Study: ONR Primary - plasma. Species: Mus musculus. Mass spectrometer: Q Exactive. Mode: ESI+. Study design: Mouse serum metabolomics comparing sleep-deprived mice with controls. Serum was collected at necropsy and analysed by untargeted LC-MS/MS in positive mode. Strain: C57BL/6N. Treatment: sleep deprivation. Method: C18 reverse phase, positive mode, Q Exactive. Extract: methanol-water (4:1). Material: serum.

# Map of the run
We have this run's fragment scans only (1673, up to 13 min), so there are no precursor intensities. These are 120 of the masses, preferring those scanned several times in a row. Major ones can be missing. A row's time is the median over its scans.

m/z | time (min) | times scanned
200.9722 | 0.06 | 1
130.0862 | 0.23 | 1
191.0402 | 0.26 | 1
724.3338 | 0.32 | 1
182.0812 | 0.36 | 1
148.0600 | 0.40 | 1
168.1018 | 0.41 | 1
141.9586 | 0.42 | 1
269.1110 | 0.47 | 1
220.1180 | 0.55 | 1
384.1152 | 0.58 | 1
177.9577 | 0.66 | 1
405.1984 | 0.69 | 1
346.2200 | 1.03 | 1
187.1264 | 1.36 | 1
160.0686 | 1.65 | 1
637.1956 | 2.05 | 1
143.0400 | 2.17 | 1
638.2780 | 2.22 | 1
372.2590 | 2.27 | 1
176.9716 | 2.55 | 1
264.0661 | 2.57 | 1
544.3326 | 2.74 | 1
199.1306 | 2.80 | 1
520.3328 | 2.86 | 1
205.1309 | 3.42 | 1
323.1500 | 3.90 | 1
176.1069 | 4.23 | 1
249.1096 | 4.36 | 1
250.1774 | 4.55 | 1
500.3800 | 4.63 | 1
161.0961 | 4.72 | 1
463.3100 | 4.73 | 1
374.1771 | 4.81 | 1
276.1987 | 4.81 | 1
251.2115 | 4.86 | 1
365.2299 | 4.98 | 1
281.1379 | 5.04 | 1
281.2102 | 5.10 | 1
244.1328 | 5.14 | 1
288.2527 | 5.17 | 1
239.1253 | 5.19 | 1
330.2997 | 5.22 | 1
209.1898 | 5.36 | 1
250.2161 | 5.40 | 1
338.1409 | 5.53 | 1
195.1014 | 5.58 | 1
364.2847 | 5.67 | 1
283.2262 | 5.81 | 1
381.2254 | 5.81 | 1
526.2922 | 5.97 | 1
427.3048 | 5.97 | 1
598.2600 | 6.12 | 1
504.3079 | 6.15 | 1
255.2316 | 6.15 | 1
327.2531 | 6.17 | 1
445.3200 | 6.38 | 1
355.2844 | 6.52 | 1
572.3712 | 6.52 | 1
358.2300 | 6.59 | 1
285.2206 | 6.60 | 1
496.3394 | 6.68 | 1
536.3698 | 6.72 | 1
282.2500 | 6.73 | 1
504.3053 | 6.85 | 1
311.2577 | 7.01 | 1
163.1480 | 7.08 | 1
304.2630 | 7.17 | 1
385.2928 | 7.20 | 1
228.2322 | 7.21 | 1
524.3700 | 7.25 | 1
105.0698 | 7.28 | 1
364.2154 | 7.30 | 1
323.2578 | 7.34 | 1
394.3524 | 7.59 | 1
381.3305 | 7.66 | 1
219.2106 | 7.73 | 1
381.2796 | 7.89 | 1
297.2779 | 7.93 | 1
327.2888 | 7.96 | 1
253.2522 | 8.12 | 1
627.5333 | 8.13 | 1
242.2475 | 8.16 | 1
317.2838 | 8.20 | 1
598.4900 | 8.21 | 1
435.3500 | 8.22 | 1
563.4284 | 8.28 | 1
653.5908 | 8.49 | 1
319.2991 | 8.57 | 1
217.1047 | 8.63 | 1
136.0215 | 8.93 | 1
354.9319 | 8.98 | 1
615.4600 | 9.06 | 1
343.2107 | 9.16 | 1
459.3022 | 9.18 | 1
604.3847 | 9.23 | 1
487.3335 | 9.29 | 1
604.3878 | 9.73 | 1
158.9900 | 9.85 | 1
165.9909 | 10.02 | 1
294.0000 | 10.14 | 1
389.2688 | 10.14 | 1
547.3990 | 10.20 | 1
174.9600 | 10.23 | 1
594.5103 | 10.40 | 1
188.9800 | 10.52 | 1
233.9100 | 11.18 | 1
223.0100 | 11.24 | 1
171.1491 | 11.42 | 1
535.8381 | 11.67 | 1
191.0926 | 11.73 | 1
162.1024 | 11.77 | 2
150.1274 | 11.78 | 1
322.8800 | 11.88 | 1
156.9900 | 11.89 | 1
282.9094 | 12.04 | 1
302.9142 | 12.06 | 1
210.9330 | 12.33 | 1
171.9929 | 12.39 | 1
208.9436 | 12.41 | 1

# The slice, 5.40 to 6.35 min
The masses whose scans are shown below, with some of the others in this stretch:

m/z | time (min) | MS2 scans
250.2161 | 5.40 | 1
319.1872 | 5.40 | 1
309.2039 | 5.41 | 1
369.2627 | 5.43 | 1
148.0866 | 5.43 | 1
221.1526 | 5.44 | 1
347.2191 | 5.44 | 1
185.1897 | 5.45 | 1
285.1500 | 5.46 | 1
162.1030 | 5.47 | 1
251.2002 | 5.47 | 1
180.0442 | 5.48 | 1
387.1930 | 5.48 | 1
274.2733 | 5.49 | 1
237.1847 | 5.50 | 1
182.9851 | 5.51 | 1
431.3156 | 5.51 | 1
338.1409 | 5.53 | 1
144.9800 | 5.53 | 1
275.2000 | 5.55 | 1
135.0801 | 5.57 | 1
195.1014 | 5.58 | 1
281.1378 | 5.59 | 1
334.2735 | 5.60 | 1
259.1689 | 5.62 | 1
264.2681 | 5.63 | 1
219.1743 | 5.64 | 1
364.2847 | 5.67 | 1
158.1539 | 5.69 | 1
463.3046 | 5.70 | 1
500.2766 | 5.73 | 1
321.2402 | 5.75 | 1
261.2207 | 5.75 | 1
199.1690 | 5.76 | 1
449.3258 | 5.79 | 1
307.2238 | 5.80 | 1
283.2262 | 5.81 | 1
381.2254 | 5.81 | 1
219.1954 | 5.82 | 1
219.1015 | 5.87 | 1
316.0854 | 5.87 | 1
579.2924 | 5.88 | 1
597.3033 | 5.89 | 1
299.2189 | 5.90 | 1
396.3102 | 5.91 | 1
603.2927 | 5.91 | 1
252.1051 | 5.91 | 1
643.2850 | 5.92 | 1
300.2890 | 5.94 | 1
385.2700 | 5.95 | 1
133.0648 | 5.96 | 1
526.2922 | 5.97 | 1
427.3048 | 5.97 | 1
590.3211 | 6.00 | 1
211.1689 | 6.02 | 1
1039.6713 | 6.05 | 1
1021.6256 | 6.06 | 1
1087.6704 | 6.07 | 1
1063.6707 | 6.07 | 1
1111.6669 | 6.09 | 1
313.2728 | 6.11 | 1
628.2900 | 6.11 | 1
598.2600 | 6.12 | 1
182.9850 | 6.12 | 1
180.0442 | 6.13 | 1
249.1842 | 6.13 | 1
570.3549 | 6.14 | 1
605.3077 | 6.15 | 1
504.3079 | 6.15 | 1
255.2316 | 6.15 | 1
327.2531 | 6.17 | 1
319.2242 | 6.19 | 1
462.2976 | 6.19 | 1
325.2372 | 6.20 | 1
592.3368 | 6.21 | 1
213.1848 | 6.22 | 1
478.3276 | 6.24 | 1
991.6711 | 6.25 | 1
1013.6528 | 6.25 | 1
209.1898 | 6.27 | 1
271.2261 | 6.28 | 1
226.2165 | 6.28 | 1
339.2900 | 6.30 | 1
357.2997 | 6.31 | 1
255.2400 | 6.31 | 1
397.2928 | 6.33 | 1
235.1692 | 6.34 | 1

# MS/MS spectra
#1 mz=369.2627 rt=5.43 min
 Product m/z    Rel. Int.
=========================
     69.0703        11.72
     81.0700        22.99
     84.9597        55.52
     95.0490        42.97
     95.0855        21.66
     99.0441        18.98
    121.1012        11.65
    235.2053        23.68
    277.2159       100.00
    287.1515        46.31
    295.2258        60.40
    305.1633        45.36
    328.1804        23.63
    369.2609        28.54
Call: Small ions: 121.1012 C9H13+, 99.0441 C5H7O2+, 95.0855 C7H11+, 95.0490 C6H7O+, 81.0700 C6H9+, 69.0703 C5H9+. No confident formula. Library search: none.

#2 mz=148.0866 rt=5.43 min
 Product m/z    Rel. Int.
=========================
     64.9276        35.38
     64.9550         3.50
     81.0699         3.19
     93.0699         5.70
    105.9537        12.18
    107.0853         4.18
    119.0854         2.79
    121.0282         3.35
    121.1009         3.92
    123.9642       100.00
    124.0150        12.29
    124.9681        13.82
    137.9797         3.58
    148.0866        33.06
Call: Tentative composition C8H10N3+. This spectrum alone may not be enough to confirm it. Some main peaks are unassigned, so the spectrum may be mixed.

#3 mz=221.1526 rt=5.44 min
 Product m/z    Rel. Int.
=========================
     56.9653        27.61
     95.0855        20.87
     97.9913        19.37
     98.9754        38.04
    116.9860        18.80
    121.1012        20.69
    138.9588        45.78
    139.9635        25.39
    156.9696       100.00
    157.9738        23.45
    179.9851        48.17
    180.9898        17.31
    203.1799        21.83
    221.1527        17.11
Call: Tentative composition C14H21O2+. This spectrum alone may not be enough to confirm it. Some main peaks are unassigned, so the spectrum may be mixed.

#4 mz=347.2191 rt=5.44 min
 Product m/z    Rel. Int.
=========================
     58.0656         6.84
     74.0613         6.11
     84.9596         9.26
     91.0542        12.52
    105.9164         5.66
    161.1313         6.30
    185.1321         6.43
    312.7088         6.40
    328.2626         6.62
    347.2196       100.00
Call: The ion is C19H32NaO4+. This ion alone may not settle the call.

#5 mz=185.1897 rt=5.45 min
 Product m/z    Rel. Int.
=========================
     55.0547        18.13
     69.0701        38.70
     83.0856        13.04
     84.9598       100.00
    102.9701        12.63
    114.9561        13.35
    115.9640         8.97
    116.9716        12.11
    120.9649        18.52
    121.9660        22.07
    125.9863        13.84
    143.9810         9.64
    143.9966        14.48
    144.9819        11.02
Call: Tentative composition C12H25O+. Some main peaks are unassigned, so the spectrum may be mixed.

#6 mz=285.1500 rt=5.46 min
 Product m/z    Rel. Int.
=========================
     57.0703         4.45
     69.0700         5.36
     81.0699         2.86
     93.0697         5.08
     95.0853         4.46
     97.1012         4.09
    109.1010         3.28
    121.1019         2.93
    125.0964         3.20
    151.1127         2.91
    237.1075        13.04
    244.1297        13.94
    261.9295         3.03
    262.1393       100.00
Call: Small ions: 93.0697 C7H9+, 69.0700 C5H9+. No confident formula. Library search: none.

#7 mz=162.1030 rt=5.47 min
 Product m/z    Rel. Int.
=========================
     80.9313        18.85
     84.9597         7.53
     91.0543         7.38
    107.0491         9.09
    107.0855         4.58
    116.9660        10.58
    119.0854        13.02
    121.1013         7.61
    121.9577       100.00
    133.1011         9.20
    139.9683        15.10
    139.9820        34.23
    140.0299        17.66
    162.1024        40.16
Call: Small ions: 133.1011 C10H13+, 121.1013 C9H13+, 119.0854 C9H11+, 107.0491 C7H7O+, 91.0543 C7H7+. No confident formula. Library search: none.

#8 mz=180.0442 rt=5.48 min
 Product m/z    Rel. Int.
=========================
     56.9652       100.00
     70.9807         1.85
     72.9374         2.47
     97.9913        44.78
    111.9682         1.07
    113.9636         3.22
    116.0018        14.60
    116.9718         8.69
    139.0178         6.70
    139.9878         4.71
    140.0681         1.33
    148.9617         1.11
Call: Reads as calcium adduct ion (CaC6H10N3O+). Estimated probability 0.94.

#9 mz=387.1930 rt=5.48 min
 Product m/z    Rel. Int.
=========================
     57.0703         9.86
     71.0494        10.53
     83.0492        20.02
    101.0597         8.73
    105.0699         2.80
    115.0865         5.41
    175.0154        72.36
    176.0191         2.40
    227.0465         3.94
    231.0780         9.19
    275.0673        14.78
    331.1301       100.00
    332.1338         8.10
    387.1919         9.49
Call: Tentative composition C21H27N2O5+. Estimated probability 0.75.
Assigned peaks: 387.1919 = precursor; 331.1301 = C17H19N2O5+ (loss of C4H8); 275.0673 = C13H11N2O5+ (loss of C8H16); 115.0865 = C5H11N2O+; 101.0597 = C5H9O2+; 83.0492 = C5H7O+; 71.0494 = C4H7O+; 57.0703 = C4H9+

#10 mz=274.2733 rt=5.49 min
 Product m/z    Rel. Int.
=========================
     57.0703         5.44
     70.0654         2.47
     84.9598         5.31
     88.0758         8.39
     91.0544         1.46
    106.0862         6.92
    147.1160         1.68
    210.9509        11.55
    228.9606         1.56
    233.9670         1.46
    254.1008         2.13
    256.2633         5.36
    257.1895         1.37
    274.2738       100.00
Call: The ion is C16H36NO2+. Estimated probability 1.00.
Assigned peaks: 274.2738 = precursor; 256.2633 = C16H34NO+ (loss of H2O); 57.0703 = C4H9+

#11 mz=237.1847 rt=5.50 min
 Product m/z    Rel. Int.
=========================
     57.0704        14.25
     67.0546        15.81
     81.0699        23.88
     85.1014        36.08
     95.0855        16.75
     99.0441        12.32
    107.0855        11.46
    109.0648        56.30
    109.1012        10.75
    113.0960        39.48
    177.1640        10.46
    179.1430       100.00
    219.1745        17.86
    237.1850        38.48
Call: The ion is C15H25O2+. Estimated probability 0.99.
Assigned peaks: 237.1850 = precursor; 219.1745 = C15H23O+ (loss of H2O); 179.1430 = C12H19O+ (loss of C3H6O); 177.1640 = C13H21+ (loss of C2H4O2); 113.0960 = C7H13O+ (loss of C8H12O); 109.1012 = C8H13+ (loss of C7H12O2); 109.0648 = C7H9O+ (loss of C8H16O); 107.0855 = C8H11+ (loss of C7H14O2); 99.0441 = C5H7O2+ (loss of C10H18); 95.0855 = C7H11+ (loss of C8H14O2); 85.1014 = C6H13+ (loss of C9H12O2); 81.0699 = C6H9+ (loss of C9H16O2); 67.0546 = C5H7+ (loss of C10H18O2); 57.0704 = C4H9+ (loss of C11H16O2)

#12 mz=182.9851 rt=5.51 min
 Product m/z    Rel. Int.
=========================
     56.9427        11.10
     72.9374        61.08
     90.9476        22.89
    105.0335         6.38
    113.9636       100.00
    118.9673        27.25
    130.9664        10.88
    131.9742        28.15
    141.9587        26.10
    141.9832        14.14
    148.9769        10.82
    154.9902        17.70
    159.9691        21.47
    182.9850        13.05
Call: Reads as inorganic or metal-containing ion. Estimated probability 0.80.

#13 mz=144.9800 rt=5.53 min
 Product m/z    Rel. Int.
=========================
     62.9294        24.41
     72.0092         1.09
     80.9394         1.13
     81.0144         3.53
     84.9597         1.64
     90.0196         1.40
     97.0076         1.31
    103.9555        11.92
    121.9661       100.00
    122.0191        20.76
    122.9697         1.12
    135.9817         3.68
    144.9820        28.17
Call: Reads as inorganic or metal-containing ion. Estimated probability 0.80.

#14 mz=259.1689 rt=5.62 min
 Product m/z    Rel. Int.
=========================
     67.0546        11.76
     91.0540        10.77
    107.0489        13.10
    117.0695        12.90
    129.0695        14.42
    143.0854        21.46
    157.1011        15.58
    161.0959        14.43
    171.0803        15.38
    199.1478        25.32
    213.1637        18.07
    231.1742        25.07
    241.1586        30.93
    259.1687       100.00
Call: The ion is C17H23O2+. Estimated probability 1.00.
Assigned peaks: 259.1687 = precursor; 241.1586 = C17H21O+ (loss of H2O); 231.1742 = C16H23O+ (loss of CO); 213.1637 = C16H21+ (loss of CH2O2); 199.1478 = C15H19+ (loss of C2H4O2); 171.0803 = C12H11O+ (loss of C5H12O); 161.0959 = C11H13O+ (loss of C6H10O); 157.1011 = C12H13+ (loss of C5H10O2); 143.0854 = C11H11+ (loss of C6H12O2); 129.0695 = C10H9+ (loss of C7H14O2); 117.0695 = C9H9+ (loss of C8H14O2); 107.0489 = C7H7O+ (loss of C10H16O); 91.0540 = C7H7+ (loss of C10H16O2); 67.0546 = C5H7+ (loss of C12H16O2)

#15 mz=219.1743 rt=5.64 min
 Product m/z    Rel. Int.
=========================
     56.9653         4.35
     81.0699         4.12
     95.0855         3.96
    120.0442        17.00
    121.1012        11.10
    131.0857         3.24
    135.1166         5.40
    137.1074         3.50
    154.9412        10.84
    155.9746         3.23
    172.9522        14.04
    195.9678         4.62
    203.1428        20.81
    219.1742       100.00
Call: The ion is C15H23O+.

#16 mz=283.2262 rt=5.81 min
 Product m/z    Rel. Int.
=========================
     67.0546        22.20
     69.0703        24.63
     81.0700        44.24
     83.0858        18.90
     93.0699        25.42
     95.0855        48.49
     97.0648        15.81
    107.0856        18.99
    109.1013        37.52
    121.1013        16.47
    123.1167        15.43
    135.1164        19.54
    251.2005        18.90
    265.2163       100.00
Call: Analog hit: FA 16:1 | [M+H-H2O]+ | delta +46.0055 | +CH2O2. That gives C17H31O3+. The scaffold is a hypothesis.
Assigned peaks: 265.2163 = C17H29O2+ (loss of H2O); 135.1164 = C10H15+ (loss of C7H16O3); 123.1167 = C9H15+ (loss of C8H16O3); 121.1013 = C9H13+ (loss of C8H18O3); 109.1013 = C8H13+ (loss of C9H18O3); 107.0856 = C8H11+ (loss of C9H20O3); 97.0648 = C6H9O+ (loss of C11H22O2); 95.0855 = C7H11+ (loss of C10H20O3); 93.0699 = C7H9+ (loss of C10H22O3); 83.0858 = C6H11+; 81.0700 = C6H9+; 69.0703 = C5H9+; 67.0546 = C5H7+

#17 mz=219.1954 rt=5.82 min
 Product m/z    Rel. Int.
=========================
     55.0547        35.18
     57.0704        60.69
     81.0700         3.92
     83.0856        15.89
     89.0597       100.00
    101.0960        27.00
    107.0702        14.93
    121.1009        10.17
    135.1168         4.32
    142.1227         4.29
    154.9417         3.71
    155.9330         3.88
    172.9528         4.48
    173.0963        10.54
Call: Likely formula C12H26O3 ([M+H]+, ion C12H27O3+). Estimated probability 0.99. Class: Organooxygen compounds.
Ranked candidates for C12H26O3 [M+H]+: 1-[2-(2-butoxyethoxy)ethoxy]butane, CCCCOCCOCCOCCCC: 0.48; something else: 0.52
Assigned peaks: 135.1168 = C10H15+; 121.1009 = C9H13+; 107.0702 = C4H11O3+ (loss of C8H16); 101.0960 = C6H13O+ (loss of C6H14O2); 83.0856 = C6H11+; 57.0704 = C4H9+ (loss of C8H18O3); 55.0547 = C4H7+

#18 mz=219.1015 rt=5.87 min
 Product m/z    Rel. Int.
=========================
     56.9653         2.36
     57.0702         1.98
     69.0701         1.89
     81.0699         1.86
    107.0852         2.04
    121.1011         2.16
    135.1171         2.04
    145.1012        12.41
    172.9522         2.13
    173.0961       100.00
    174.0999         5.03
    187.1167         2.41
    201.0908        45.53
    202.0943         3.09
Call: Likely formula C13H14O3 ([M+H]+, ion C13H15O3+). Estimated probability 0.98.
Assigned peaks: 201.0908 = C13H13O2+ (loss of H2O); 173.0961 = C12H13O+ (loss of CH2O2); 145.1012 = C11H13+ (loss of C2H2O3)

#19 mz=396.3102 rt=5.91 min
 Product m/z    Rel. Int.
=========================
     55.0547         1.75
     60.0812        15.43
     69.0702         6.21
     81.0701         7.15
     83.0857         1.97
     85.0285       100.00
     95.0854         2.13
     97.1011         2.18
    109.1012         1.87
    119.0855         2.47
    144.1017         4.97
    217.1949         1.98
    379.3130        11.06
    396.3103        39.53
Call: The ion is C23H42NO4+. Estimated probability 1.00. Class: Fatty Acyls.
Assigned peaks: 396.3103 = precursor; 144.1017 = C7H14NO2+; 85.0285 = C4H5O2+; 81.0701 = C6H9+; 69.0702 = C5H9+; 60.0812 = C3H10N+

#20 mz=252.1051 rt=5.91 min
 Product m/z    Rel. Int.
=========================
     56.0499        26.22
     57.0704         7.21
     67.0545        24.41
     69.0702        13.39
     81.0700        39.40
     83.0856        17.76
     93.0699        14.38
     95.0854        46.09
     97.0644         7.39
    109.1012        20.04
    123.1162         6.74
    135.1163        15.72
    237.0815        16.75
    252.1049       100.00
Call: Tentative composition C13H18NO2S+. Estimated probability 0.69.
Assigned peaks: 252.1049 = precursor; 237.0815 = C12H15NO2S+•; 135.1163 = C10H15+ (loss of C3H3NO2S); 123.1162 = C9H15+ (loss of C4H3NO2S); 109.1012 = C8H13+ (loss of C5H5NO2S); 97.0644 = C6H9O+ (loss of C7H9NOS); 95.0854 = C7H11+ (loss of C6H7NO2S); 93.0699 = C7H9+ (loss of C6H9NO2S); 83.0856 = C6H11+ (loss of C7H7NO2S); 81.0700 = C6H9+ (loss of C7H9NO2S); 69.0702 = C5H9+ (loss of C8H9NO2S); 67.0545 = C5H7+ (loss of C8H11NO2S); 57.0704 = C4H9+ (loss of C9H9NO2S); 56.0499 = C3H6N+ (loss of C10H12O2S)

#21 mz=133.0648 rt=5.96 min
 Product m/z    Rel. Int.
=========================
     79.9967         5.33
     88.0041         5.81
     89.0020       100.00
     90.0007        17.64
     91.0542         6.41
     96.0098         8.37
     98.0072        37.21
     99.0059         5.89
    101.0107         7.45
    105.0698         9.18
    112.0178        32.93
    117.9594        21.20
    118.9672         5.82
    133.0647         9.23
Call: The ion is C9H9O+. Possibly formed in the source. Some main peaks are unassigned, so the spectrum may be mixed.

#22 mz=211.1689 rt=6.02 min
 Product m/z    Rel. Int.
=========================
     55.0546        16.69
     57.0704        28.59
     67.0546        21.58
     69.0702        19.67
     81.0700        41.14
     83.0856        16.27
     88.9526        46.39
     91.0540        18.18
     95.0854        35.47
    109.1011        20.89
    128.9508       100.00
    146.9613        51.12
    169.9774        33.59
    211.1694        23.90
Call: Tentative composition C13H23O2+.

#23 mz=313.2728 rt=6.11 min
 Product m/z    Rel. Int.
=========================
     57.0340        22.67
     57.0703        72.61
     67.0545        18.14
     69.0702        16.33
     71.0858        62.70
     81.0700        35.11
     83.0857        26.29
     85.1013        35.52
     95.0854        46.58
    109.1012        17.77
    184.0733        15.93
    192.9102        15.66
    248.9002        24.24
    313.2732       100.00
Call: Small ions: 109.1012 C8H13+, 95.0854 C7H11+, 85.1013 C6H13+, 83.0857 C6H11+, 81.0700 C6H9+, 71.0858 C5H11+, 69.0702 C5H9+, 67.0545 C5H7+, 57.0703 C4H9+, 57.0340 C3H5O+. No confident formula. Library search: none.

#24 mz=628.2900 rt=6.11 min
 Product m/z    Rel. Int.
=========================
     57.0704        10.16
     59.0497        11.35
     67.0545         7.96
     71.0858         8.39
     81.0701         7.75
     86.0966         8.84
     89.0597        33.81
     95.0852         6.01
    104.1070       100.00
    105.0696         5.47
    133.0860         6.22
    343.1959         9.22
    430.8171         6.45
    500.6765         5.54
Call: Small ions: 133.0860 C6H13O3+, 105.0696 C8H9+, 104.1070 C5H14NO+, 95.0852 C7H11+, 89.0597 C4H9O2+, 86.0966 C5H12N+, 81.0701 C6H9+, 71.0858 C5H11+, 67.0545 C5H7+, 59.0497 C3H7O+, 57.0704 C4H9+. Often a marker: 104.1070 (choline), 89.0597 (polyethylene glycol unit); isomers are possible. No confident formula. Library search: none.

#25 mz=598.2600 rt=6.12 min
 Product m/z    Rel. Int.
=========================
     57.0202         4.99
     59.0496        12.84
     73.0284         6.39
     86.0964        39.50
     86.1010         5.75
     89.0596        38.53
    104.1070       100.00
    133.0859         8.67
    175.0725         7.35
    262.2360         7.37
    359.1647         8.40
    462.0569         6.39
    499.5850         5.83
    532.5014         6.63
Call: Small ions: 133.0859 C6H13O3+, 104.1070 C5H14NO+, 89.0596 C4H9O2+, 86.0964 C5H12N+, 73.0284 C3H5O2+, 59.0496 C3H7O+. Often a marker: 104.1070 (choline), 89.0596 (polyethylene glycol unit), 86.0964 (leucine or isoleucine immonium); isomers are possible. Candidate ion formulas, none certain: C27H40N3O12+, score 0.16. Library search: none.

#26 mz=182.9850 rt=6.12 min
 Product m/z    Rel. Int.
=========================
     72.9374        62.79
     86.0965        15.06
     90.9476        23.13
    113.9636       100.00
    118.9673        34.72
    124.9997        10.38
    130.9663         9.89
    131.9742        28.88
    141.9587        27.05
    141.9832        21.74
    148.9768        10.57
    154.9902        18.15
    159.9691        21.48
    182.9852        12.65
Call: Reads as inorganic or metal-containing ion. Estimated probability 0.80.

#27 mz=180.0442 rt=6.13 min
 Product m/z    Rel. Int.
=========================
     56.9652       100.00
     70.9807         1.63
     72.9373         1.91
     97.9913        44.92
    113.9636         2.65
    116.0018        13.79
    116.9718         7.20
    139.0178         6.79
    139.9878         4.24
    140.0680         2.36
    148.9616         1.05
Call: Reads as calcium adduct ion (CaC6H10N3O+). Estimated probability 0.94.

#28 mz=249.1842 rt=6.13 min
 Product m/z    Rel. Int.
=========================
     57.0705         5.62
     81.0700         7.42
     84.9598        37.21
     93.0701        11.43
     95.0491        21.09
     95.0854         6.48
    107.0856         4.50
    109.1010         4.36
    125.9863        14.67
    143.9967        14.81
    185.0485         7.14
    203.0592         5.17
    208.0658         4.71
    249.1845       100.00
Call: The ion is C16H25O2+. This scan alone may not settle the call.

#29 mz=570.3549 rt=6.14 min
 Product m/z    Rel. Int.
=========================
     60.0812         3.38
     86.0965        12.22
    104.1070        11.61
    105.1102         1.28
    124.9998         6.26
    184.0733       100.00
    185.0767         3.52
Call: LPC 22:5, C30H52NO7P, [M+H]+; lysophosphatidylcholine by its class-specific fragments.
Assigned peaks: 184.0733 = C5H15NO4P+; 124.9998 = C2H6O4P+; 104.1070 = C5H14NO+; 86.0965 = C5H12N+

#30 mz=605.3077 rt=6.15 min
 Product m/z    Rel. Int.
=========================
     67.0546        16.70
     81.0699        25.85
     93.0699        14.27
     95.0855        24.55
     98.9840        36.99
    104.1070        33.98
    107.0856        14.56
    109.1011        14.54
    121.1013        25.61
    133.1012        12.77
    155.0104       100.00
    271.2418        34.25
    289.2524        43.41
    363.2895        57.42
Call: Tentative composition C29H50O11P+. Estimated probability 0.71.
Assigned peaks: 363.2895 = C23H39O3+; 289.2524 = C20H33O+; 271.2418 = C20H31+; 155.0104 = C3H8O5P+; 133.1012 = C10H13+; 121.1013 = C9H13+; 109.1011 = C8H13+; 107.0856 = C8H11+; 98.9840 = H4O4P+; 95.0855 = C7H11+; 93.0699 = C7H9+; 81.0699 = C6H9+; 67.0546 = C5H7+

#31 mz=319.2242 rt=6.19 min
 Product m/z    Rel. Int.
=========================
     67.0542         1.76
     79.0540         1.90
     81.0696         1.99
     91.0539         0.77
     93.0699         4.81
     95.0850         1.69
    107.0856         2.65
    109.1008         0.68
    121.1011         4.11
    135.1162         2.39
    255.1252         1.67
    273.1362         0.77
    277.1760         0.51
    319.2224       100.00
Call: The ion is C18H32NaO3+. This ion alone may not settle the call. Estimated probability 0.98.
Assigned peaks: 319.2224 = precursor; 135.1162 = C10H15+ (loss of C8H17NaO3); 121.1011 = C9H13+ (loss of C9H19NaO3); 109.1008 = C8H13+; 107.0856 = C8H11+; 95.0850 = C7H11+; 93.0699 = C7H9+; 91.0539 = C7H7+; 81.0696 = C6H9+; 79.0540 = C6H7+; 67.0542 = C5H7+

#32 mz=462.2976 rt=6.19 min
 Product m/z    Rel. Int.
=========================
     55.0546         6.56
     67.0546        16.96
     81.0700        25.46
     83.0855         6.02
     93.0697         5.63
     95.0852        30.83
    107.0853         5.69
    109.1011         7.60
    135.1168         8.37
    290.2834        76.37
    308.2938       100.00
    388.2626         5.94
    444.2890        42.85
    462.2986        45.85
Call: Probably LPE O-18:3, C23H44NO6P, as [M+H]+. Estimated probability 0.83.
Assigned peaks: 462.2986 = precursor; 444.2890 = C23H43NO5P+ (loss of H2O); 388.2626 = C20H39NO4P+ (loss of C3H6O2); 308.2938 = C20H38NO+ (loss of C3H7O5P); 290.2834 = C20H36N+ (loss of C3H9O6P); 135.1168 = C10H15+; 109.1011 = C8H13+; 107.0853 = C8H11+; 95.0852 = C7H11+; 93.0697 = C7H9+; 83.0855 = C6H11+; 81.0700 = C6H9+; 67.0546 = C5H7+; 55.0546 = C4H7+

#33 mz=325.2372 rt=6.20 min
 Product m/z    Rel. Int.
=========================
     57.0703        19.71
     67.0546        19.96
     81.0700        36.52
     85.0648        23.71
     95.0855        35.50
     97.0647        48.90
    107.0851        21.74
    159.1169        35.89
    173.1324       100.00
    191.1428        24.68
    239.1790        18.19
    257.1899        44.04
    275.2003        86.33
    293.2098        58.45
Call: The ion is C19H33O4+. Estimated probability 1.00.
Assigned peaks: 275.2003 = C18H27O2+; 257.1899 = C18H25O+; 239.1790 = C18H23+; 191.1428 = C13H19O+ (loss of C6H14O3); 173.1324 = C13H17+; 159.1169 = C12H15+; 107.0851 = C8H11+; 97.0647 = C6H9O+; 95.0855 = C7H11+; 85.0648 = C5H9O+; 81.0700 = C6H9+; 67.0546 = C5H7+; 57.0703 = C4H9+

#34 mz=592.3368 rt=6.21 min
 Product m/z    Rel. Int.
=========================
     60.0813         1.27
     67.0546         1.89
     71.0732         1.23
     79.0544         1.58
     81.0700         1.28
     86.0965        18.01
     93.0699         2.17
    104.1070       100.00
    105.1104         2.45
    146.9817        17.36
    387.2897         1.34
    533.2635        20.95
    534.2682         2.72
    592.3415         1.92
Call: Comes out with scan 29, and the two masses fit one molecule, C30H52NO7P, as [M+H]+ there and [M+Na]+ here. A weak lead: LPC 22:5, C30H52NO7P, [M+Na]+. Estimated probability 0.57.
Assigned peaks: 592.3415 = precursor; 533.2635 = C27H43NaO7P+ (loss of C3H9N); 146.9817 = C2H5NaO4P+; 104.1070 = C5H14NO+; 86.0965 = C5H12N+

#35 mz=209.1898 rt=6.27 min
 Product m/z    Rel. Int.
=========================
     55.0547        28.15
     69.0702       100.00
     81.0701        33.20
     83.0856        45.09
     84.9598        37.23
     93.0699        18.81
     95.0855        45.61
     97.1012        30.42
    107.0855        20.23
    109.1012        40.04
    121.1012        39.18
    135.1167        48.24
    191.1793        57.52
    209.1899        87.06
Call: The ion is C14H25O+. Estimated probability 1.00. Class: Fatty Acyls.
Assigned peaks: 209.1899 = precursor; 191.1793 = C14H23+ (loss of H2O); 135.1167 = C10H15+ (loss of C4H10O); 121.1012 = C9H13+ (loss of C5H12O); 109.1012 = C8H13+ (loss of C6H12O); 107.0855 = C8H11+ (loss of C6H14O); 97.1012 = C7H13+ (loss of C7H12O); 95.0855 = C7H11+ (loss of C7H14O); 93.0699 = C7H9+ (loss of C7H16O); 83.0856 = C6H11+ (loss of C8H14O); 81.0701 = C6H9+ (loss of C8H16O); 69.0702 = C5H9+ (loss of C9H16O); 55.0547 = C4H7+ (loss of C10H18O)

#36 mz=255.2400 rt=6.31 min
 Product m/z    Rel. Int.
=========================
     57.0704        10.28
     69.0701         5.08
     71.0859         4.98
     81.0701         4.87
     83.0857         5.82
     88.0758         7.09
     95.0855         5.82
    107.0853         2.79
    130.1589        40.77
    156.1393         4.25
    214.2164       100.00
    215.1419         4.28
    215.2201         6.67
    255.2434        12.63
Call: Small ions: 130.1589 C8H20N+. No confident formula. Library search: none.

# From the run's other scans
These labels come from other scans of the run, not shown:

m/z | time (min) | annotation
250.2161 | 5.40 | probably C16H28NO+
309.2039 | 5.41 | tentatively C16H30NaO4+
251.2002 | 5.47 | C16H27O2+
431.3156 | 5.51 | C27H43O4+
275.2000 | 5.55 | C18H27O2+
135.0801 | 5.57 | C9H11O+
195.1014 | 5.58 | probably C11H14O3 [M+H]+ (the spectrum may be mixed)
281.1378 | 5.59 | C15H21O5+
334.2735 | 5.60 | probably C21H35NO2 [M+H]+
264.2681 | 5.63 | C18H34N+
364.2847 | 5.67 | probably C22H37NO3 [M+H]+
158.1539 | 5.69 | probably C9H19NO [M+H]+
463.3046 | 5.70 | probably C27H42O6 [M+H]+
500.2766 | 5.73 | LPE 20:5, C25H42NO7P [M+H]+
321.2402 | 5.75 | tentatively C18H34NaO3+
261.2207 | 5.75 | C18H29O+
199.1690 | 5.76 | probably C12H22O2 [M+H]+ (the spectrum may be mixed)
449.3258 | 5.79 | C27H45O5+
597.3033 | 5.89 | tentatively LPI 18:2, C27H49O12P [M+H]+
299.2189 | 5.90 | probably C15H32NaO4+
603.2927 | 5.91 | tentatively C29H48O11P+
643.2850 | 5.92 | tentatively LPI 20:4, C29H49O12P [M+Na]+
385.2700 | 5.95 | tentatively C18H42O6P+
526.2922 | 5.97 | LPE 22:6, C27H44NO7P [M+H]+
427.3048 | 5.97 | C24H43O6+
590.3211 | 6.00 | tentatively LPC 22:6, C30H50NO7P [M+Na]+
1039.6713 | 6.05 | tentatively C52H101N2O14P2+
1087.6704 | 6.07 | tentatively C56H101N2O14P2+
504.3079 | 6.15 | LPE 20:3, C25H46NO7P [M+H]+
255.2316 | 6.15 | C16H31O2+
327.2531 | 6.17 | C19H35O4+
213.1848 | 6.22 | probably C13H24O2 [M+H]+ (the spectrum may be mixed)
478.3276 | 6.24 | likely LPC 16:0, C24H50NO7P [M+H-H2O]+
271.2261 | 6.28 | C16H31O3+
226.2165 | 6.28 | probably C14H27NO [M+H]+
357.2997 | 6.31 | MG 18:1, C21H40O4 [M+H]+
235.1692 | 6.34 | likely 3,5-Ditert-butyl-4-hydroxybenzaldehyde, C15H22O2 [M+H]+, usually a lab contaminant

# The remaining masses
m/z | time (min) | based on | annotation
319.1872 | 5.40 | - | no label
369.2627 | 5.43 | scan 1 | no label
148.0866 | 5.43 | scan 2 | tentatively C8H10N3+ (the spectrum may be mixed)
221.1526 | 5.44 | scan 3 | tentatively C14H21O2+ (the spectrum may be mixed)
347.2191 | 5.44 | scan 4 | probably C19H32NaO4+
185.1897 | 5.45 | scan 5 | tentatively C12H25O+ (the spectrum may be mixed)
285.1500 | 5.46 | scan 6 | no label
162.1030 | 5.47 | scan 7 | no label
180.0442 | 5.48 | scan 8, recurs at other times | probably a calcium adduct ion (perhaps background, or a peak's tail)
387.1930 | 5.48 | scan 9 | tentatively C21H27N2O5+
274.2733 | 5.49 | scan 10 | C16H36NO2+
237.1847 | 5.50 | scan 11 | C15H25O2+
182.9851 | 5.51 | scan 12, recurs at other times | probably an inorganic or metal-containing ion (perhaps background, or a peak's tail)
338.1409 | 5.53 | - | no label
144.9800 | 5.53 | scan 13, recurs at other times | probably an inorganic or metal-containing ion (perhaps background, or a peak's tail)
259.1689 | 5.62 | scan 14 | C17H23O2+
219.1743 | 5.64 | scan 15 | probably C15H23O+
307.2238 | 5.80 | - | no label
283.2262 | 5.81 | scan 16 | C17H31O3+
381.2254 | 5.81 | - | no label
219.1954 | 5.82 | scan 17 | probably C12H26O3 [M+H]+
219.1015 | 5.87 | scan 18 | probably C13H14O3 [M+H]+
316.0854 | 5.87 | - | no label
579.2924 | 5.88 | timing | probably [M+H-H2O]+ of the molecule that gives 597.3033 (tentatively LPI 18:2)
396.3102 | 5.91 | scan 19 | C23H42NO4+
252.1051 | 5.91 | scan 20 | tentatively C13H18NO2S+
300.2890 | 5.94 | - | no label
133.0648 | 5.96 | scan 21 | probably C9H9O+ (the spectrum may be mixed)
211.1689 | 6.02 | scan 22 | tentatively C13H23O2+
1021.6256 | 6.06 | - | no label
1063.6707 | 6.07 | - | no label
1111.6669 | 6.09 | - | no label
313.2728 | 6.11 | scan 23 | no label
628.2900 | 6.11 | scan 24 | no label
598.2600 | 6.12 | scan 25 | no label
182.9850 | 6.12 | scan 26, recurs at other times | probably an inorganic or metal-containing ion (perhaps background, or a peak's tail)
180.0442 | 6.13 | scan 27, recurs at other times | probably a calcium adduct ion (perhaps background, or a peak's tail)
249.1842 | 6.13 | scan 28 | probably C16H25O2+
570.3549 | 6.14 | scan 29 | LPC 22:5, C30H52NO7P [M+H]+
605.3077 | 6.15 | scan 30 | tentatively C29H50O11P+
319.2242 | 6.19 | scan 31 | probably C18H32NaO3+
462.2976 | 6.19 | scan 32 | likely LPE O-18:3, C23H44NO6P [M+H]+
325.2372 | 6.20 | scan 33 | C19H33O4+
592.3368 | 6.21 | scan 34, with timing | probably [M+Na]+ of the molecule that gives 570.3549 (LPC 22:5)
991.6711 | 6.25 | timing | probably [2M+H]+ of the molecule that gives 478.3276 (likely LPC 16:0)
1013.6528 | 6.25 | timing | probably [2M+Na]+ of the molecule that gives 478.3276 (likely LPC 16:0)
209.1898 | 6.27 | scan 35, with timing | probably [M+H-NH3]+ of the molecule that gives 226.2165 (C14H27NO)
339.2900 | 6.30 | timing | probably [M+H-H2O]+ of the molecule that gives 357.2997 (MG 18:1)
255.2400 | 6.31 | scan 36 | no label
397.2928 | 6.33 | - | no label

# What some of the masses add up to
- At 5.89 min, 2 masses probably come from one molecule, tentatively LPI 18:2 (C27H49O12P): 597.3033 [M+H]+ and 579.2924 [M+H-H2O]+.
- At 6.14 min, 2 masses probably come from one molecule, LPC 22:5 (C30H52NO7P): 570.3549 [M+H]+ and 592.3368 [M+Na]+.
- At 6.24 min, 3 masses probably come from one molecule, likely LPC 16:0 (C24H50NO7P): 478.3276 [M+H-H2O]+, 991.6711 [2M+H]+ and 1013.6528 [2M+Na]+.
- At 6.28 min, 2 masses probably come from one molecule, C14H27NO: 226.2165 [M+H]+ and 209.1898 [M+H-NH3]+.
- At 6.31 min, 2 masses probably come from one molecule, MG 18:1 (C21H40O4): 357.2997 [M+H]+ and 339.2900 [M+H-H2O]+.